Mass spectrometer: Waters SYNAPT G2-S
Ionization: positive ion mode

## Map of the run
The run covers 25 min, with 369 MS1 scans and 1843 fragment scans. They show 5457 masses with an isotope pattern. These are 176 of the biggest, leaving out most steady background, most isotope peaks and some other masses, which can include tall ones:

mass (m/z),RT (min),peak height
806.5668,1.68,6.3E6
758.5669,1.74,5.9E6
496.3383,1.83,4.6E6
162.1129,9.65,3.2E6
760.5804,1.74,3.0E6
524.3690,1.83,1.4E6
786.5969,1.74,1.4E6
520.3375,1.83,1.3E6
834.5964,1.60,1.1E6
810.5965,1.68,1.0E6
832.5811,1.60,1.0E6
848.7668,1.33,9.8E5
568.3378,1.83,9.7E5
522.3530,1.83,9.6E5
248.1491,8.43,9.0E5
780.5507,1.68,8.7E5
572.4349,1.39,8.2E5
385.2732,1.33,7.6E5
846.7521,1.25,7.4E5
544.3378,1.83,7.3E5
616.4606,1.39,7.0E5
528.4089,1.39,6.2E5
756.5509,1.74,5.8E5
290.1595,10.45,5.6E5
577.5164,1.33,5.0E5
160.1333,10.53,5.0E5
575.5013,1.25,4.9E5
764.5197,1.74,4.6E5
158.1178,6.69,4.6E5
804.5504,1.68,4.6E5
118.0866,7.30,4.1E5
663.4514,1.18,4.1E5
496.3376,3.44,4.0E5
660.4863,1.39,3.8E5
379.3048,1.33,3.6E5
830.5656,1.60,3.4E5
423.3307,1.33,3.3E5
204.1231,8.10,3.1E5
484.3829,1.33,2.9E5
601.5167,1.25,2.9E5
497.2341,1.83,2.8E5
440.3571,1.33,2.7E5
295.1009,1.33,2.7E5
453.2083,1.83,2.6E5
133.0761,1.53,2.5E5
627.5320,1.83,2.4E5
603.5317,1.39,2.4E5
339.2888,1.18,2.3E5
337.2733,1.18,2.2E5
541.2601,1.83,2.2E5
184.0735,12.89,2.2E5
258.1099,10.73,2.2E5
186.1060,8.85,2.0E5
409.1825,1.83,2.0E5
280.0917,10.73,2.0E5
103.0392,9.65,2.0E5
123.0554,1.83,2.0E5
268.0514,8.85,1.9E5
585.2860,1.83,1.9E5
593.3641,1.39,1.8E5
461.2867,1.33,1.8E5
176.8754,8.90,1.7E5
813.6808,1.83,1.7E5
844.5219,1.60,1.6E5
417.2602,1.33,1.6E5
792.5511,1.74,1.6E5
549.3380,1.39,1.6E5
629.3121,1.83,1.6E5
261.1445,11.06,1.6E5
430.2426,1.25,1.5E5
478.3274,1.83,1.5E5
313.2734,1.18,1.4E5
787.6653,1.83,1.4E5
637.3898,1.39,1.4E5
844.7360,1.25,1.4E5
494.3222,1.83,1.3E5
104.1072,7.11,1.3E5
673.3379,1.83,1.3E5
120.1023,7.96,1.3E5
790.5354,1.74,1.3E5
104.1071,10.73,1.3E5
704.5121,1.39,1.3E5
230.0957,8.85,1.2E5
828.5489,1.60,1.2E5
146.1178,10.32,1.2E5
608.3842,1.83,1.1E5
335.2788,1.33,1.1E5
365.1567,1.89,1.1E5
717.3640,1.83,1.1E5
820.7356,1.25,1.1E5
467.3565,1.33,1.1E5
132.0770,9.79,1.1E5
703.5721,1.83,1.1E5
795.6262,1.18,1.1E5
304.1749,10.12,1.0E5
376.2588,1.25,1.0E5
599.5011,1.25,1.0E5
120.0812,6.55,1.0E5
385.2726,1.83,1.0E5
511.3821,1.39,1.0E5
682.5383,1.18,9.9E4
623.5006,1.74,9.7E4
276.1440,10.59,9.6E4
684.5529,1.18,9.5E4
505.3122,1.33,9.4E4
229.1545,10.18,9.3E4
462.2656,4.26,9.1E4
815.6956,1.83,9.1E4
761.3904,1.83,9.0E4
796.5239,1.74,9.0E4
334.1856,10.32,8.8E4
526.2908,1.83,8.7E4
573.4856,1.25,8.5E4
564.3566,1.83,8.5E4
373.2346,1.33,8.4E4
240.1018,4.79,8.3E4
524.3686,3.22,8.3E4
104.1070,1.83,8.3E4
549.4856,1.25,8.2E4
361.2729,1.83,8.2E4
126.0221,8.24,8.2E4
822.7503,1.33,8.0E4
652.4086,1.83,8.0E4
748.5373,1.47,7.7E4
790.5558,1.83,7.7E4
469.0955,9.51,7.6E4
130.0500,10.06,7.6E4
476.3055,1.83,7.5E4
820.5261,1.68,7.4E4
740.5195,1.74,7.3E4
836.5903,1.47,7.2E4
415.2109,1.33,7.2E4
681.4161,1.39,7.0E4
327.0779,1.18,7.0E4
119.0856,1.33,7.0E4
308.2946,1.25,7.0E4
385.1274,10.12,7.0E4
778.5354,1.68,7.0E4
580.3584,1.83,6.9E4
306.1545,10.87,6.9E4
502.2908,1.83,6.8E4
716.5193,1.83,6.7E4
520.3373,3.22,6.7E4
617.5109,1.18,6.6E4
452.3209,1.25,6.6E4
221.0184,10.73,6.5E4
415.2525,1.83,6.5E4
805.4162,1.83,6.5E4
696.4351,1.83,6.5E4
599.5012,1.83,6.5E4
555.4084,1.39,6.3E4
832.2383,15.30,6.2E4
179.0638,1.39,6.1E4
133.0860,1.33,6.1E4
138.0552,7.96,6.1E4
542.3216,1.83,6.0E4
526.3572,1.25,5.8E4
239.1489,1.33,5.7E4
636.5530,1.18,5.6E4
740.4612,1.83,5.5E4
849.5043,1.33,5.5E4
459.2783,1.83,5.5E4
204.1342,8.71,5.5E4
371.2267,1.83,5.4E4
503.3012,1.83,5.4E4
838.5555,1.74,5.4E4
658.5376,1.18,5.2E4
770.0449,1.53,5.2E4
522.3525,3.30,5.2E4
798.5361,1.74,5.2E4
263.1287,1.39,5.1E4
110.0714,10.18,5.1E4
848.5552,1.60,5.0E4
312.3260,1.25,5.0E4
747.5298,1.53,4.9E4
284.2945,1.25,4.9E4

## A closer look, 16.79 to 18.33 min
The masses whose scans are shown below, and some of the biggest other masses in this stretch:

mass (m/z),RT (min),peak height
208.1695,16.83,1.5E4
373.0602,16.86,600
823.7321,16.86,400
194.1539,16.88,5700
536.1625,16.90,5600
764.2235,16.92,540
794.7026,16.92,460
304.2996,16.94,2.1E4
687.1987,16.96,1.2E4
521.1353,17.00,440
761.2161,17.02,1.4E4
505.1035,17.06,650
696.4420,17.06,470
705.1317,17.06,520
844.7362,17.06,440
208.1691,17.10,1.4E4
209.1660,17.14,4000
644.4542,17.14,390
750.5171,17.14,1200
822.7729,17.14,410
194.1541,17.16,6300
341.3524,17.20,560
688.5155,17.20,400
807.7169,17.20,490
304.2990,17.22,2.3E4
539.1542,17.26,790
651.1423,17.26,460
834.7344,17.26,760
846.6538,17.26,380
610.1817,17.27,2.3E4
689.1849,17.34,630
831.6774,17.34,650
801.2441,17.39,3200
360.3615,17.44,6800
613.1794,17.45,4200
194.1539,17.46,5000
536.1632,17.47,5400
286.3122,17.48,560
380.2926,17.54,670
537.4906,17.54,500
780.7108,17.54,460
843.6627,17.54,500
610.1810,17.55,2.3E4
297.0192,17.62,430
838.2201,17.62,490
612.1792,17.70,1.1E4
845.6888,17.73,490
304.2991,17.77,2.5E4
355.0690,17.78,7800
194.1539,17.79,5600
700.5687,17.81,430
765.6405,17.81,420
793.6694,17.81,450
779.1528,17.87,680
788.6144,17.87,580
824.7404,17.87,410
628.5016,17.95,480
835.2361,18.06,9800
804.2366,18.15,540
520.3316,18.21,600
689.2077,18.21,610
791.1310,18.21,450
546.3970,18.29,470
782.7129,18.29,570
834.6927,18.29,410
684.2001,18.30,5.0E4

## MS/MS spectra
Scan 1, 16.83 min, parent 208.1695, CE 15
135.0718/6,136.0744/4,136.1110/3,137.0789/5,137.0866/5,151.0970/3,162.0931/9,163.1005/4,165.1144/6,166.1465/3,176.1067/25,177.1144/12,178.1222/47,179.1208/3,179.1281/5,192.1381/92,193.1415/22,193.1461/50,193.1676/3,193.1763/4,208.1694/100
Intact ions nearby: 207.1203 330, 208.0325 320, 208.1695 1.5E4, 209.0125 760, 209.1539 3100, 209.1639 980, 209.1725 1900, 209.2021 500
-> Ion formula probably C13H22NO+.
Assigned peaks: m/z 208.1694 precursor | m/z 193.1461 C12H19NO+• | m/z 192.1381 C12H18NO+ loss of CH4 | m/z 178.1222 C11H16NO+ loss of C2H6
Ranked candidates for C13H21NO [M+H]+: CC(C)(C)c1ccc(O)c(C(C)(C)C)n1 (in silico) 0.13 | other 0.87

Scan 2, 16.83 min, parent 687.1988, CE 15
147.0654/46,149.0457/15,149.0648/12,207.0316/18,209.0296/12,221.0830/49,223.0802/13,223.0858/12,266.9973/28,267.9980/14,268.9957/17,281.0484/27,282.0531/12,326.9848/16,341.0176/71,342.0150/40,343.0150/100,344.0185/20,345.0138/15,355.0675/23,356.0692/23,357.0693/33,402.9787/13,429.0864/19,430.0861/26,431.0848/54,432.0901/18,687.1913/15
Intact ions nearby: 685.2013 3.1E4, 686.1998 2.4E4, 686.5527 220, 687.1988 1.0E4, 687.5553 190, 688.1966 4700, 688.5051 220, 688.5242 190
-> Low-mass fragments fit 149.0457 C6H5N4O+, 147.0654 C6H11O4+.

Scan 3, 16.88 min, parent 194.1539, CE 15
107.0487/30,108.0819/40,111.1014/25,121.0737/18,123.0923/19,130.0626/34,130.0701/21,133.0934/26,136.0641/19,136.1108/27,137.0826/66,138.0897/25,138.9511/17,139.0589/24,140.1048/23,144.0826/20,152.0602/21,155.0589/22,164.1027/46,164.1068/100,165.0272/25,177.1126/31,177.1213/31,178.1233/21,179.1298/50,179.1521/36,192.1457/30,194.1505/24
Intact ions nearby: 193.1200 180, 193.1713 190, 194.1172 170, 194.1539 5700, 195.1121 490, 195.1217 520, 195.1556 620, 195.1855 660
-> Ion formula probably C12H20NO+. This scan alone may not settle the call. Some main peaks are unassigned, so the spectrum may be mixed.

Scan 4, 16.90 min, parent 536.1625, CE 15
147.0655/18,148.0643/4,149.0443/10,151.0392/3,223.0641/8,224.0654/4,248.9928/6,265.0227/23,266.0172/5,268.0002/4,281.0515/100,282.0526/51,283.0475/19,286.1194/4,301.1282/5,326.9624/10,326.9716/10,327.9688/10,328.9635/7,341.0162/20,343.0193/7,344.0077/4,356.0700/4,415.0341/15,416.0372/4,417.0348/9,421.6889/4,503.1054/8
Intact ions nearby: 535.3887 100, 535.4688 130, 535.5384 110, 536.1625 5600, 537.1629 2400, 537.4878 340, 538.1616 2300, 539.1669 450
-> Likely siloxane background ion.

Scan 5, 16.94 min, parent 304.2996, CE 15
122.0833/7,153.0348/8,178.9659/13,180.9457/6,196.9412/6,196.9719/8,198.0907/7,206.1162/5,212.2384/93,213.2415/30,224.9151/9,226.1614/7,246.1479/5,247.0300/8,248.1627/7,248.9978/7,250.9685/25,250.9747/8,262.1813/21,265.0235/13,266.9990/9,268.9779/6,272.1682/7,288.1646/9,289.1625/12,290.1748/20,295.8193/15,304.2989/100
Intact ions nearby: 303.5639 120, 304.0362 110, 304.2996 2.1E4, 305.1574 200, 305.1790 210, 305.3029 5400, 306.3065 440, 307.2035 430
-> Composition C21H38N+; not identified further. This scan alone may not settle the call.

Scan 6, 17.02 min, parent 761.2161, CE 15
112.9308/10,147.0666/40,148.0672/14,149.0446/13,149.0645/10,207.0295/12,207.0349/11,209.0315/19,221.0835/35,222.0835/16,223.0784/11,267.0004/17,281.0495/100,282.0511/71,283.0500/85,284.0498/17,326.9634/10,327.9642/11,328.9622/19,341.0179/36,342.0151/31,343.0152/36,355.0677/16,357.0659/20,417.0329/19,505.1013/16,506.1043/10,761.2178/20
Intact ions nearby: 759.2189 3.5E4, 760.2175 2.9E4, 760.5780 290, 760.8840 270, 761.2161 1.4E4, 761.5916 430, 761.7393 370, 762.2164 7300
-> Low-mass fragments fit 149.0446 C5H9O5+, 147.0666 C7H7N4+.

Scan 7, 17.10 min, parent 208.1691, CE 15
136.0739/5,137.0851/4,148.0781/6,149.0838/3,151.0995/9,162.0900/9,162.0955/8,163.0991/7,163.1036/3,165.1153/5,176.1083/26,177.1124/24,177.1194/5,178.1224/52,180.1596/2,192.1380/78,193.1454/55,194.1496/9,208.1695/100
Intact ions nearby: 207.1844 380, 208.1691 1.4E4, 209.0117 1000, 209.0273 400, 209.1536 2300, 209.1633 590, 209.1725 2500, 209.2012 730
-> Ion formula probably C13H22NO+. Another ion of the same compound would help confirm this.
Assigned peaks: m/z 208.1695 precursor | m/z 192.1380 C12H18NO+ loss of CH4 | m/z 178.1224 C11H16NO+ loss of C2H6 | m/z 151.0995 C9H13NO+•

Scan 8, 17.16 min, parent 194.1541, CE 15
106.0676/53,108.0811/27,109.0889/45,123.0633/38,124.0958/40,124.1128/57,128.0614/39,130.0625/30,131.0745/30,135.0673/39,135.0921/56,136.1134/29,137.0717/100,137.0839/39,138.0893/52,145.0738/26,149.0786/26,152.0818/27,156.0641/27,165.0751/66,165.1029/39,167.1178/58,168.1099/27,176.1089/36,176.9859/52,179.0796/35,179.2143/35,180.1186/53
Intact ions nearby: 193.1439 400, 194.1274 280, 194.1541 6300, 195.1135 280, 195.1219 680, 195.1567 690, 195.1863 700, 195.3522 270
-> Ion formula probably C12H20NO+. This scan alone may not settle the call. Some main peaks are unassigned, so the spectrum may be mixed.

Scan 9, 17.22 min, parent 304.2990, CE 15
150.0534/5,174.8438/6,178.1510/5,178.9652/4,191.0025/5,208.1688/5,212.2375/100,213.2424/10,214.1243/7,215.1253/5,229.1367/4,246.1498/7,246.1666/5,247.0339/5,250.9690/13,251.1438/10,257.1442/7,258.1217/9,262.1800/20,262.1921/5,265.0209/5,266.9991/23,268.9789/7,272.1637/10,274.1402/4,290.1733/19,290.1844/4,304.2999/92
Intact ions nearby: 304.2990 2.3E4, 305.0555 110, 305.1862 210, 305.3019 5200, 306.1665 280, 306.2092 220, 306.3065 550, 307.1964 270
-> Tentatively Benzododecinium, CCCCCCCCCCCC[N+](C)(C)Cc1ccccc1 or a related isomer (C21H38N, [M]+).
Assigned peaks: m/z 304.2999 precursor | m/z 212.2375 C14H30N+ loss of C7H8

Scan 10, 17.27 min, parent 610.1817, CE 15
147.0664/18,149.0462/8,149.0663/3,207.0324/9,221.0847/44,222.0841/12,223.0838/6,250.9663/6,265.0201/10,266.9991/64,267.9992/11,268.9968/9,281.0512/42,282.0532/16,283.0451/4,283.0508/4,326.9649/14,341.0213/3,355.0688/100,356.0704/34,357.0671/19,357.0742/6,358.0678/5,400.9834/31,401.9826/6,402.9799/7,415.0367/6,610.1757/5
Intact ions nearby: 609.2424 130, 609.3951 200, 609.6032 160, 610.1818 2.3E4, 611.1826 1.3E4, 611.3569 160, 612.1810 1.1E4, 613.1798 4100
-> Low-mass fragments fit 149.0462 C6H5N4O+, 147.0664 C7H7N4+.

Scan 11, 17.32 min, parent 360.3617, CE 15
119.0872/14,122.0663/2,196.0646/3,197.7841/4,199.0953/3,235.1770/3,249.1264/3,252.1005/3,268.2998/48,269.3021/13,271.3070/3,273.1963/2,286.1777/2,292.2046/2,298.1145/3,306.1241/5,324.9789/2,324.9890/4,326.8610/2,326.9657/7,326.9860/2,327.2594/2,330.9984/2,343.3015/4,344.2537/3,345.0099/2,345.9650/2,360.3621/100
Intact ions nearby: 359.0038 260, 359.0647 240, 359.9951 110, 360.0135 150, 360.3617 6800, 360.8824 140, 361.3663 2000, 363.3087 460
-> Tentatively Cetalkonium, CCCCCCCCCCCCCCCC[N+](C)(C)Cc1ccccc1 or a related isomer (C25H46N, [M]+).
Assigned peaks: m/z 360.3621 precursor | m/z 268.2998 C18H38N+ loss of C7H8

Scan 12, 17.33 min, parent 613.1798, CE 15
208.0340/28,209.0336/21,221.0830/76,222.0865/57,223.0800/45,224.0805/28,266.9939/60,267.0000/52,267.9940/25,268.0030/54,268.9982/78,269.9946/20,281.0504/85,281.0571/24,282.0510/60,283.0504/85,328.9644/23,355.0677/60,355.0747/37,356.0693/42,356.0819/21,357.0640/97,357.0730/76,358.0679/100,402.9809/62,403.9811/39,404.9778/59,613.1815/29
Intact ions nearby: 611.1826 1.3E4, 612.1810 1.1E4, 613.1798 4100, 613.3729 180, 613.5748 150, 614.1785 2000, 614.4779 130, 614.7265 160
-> Not annotated.

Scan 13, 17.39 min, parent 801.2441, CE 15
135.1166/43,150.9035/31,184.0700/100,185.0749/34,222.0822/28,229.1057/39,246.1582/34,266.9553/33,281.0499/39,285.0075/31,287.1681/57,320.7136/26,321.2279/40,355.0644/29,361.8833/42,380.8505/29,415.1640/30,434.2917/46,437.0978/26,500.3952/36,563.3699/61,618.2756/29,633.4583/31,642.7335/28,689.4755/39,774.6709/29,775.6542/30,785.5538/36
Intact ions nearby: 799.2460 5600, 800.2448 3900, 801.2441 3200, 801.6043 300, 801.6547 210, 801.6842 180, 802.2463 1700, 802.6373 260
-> Low-mass fragments fit 135.1166 C10H15+.

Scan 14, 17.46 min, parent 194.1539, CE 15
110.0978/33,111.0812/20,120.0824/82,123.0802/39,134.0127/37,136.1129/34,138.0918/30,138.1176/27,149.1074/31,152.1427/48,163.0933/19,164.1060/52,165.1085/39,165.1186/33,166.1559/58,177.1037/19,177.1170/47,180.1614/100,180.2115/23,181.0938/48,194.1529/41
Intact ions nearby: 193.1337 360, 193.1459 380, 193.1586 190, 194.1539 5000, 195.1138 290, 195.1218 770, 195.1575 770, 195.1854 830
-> Ion formula probably C12H20NO+. This scan alone may not settle the call. Some main peaks are unassigned, so the spectrum may be mixed.

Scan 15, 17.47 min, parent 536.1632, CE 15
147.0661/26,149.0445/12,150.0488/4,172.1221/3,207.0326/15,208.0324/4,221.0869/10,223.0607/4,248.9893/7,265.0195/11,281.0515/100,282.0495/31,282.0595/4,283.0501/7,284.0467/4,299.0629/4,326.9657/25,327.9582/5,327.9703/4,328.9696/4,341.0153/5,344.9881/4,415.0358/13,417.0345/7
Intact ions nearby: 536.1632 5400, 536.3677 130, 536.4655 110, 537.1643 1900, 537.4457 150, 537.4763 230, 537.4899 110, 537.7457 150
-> Likely siloxane background ion.

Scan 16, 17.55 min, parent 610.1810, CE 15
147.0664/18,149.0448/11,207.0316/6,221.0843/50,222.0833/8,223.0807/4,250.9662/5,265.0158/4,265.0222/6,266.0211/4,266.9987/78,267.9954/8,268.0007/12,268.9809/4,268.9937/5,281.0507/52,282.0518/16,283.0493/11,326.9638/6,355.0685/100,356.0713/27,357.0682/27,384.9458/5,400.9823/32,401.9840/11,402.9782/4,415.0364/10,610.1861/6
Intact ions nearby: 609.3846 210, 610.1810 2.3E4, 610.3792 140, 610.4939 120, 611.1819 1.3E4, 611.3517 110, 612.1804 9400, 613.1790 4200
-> Low-mass fragments fit 149.0448 C5H9O5+, 147.0664 C7H7N4+.

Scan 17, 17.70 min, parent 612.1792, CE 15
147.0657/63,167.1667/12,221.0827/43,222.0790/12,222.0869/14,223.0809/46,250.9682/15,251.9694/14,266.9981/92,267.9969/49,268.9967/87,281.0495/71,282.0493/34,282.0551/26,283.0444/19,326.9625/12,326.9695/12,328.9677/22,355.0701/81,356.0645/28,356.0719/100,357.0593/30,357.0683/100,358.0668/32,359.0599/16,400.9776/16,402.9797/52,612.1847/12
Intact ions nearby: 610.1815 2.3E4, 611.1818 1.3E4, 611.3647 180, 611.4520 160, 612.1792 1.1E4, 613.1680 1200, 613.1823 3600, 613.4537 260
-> Low-mass fragments fit 147.0657 C6H11O4+.

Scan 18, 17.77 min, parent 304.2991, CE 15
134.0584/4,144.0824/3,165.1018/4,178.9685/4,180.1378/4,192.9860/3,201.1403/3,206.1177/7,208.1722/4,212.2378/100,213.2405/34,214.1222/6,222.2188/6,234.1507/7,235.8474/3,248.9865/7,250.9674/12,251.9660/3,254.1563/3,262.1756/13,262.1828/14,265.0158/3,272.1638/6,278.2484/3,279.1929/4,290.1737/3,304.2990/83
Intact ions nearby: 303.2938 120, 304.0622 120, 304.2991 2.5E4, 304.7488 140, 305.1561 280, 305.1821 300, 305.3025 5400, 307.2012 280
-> Tentatively Benzododecinium, CCCCCCCCCCCC[N+](C)(C)Cc1ccccc1 or a related isomer (C21H38N, [M]+).
Assigned peaks: m/z 304.2990 precursor | m/z 212.2378 C14H30N+ loss of C7H8

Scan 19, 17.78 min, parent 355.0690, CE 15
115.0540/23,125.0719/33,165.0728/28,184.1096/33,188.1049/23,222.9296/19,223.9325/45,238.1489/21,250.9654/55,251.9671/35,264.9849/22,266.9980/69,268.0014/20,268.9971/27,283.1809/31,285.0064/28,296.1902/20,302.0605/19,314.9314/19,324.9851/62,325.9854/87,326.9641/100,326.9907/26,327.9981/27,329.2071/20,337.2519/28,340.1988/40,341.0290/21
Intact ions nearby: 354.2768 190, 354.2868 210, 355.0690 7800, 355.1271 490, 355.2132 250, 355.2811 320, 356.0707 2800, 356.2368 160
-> Low-mass fragments fit 115.0540 C9H7+.

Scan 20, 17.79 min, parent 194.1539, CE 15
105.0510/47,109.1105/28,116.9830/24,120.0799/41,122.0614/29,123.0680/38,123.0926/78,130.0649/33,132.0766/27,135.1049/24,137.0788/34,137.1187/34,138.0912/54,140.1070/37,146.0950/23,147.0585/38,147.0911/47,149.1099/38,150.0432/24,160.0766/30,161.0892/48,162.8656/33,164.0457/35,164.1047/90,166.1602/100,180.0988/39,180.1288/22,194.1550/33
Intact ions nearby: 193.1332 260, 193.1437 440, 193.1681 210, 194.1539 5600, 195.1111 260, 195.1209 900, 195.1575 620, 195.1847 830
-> Ion formula probably C12H20NO+. This scan alone may not settle the call. Some main peaks are unassigned, so the spectrum may be mixed.

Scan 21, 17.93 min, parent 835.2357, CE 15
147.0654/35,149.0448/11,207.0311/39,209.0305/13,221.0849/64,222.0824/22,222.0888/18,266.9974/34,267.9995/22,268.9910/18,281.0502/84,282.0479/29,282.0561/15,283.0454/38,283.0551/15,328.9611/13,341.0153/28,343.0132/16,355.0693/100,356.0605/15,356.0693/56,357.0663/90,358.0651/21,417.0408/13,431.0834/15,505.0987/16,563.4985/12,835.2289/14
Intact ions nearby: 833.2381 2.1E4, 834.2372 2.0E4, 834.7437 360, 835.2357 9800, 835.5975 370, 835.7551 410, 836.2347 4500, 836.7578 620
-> Low-mass fragments fit 149.0448 C5H9O5+, 147.0654 C6H11O4+.

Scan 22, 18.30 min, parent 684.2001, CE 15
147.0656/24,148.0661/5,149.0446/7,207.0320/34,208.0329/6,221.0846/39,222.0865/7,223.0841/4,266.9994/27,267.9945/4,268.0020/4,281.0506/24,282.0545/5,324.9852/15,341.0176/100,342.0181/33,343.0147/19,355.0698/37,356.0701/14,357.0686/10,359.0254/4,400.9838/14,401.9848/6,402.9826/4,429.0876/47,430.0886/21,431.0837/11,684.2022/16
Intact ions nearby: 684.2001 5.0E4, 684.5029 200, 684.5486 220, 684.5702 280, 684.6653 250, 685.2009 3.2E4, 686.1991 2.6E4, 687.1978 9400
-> Low-mass fragments fit 149.0446 C5H9O5+, 147.0656 C6H11O4+.

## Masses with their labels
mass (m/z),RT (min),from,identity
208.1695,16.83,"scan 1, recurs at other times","tentatively C13H22NO+ (perhaps background, or a peak's tail)"
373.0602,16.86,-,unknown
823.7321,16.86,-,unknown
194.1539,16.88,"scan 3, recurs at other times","tentatively C12H20NO+ (the spectrum may be mixed) (perhaps background, or a peak's tail)"
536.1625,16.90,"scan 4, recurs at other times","probably a siloxane background ion (perhaps background, or a peak's tail)"
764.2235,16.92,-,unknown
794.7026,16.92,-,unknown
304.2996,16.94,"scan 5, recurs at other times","probably C21H38N+ (perhaps background, or a peak's tail)"
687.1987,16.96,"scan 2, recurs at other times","unknown (perhaps background, or a peak's tail)"
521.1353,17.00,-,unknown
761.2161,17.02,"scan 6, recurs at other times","unknown (perhaps background, or a peak's tail)"
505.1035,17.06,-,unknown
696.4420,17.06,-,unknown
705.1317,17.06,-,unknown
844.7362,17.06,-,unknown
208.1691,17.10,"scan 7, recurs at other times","tentatively C13H22NO+ (perhaps background, or a peak's tail)"
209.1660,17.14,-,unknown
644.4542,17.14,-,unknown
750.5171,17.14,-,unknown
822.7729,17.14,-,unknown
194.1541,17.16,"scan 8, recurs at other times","tentatively C12H20NO+ (the spectrum may be mixed) (perhaps background, or a peak's tail)"
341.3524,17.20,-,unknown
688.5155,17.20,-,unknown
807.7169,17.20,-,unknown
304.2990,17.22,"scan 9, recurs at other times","tentatively Benzododecinium or an isomer, C21H38N [M]+, usually a lab contaminant (perhaps background, or a peak's tail)"
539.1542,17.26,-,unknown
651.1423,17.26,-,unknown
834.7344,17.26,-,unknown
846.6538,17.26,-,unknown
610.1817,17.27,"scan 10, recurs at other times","unknown (perhaps background, or a peak's tail)"
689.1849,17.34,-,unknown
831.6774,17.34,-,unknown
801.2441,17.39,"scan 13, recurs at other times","unknown (perhaps background, or a peak's tail)"
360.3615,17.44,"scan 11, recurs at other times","tentatively Cetalkonium or an isomer, C25H46N [M]+, usually a lab contaminant (perhaps background, or a peak's tail)"
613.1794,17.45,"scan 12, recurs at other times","unknown (perhaps background, or a peak's tail)"
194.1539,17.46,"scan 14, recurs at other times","tentatively C12H20NO+ (the spectrum may be mixed) (perhaps background, or a peak's tail)"
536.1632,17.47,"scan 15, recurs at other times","probably a siloxane background ion (perhaps background, or a peak's tail)"
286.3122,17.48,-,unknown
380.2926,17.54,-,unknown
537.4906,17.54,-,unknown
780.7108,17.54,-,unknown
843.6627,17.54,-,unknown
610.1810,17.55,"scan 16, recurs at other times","unknown (perhaps background, or a peak's tail)"
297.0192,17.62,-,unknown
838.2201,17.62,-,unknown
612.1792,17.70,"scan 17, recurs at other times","unknown (perhaps background, or a peak's tail)"
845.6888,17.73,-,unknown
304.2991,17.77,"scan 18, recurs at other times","tentatively Benzododecinium or an isomer, C21H38N [M]+, usually a lab contaminant (perhaps background, or a peak's tail)"
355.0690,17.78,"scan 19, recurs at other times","unknown (perhaps background, or a peak's tail)"
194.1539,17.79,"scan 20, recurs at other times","tentatively C12H20NO+ (the spectrum may be mixed) (perhaps background, or a peak's tail)"
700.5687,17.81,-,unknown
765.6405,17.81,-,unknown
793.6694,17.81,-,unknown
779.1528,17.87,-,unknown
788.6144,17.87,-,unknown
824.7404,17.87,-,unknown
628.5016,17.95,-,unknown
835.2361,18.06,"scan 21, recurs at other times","unknown (perhaps background, or a peak's tail)"
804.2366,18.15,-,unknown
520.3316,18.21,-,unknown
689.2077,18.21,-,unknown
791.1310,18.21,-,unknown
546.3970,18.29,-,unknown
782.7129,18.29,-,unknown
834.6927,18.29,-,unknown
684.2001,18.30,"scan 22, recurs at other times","unknown (perhaps background, or a peak's tail)"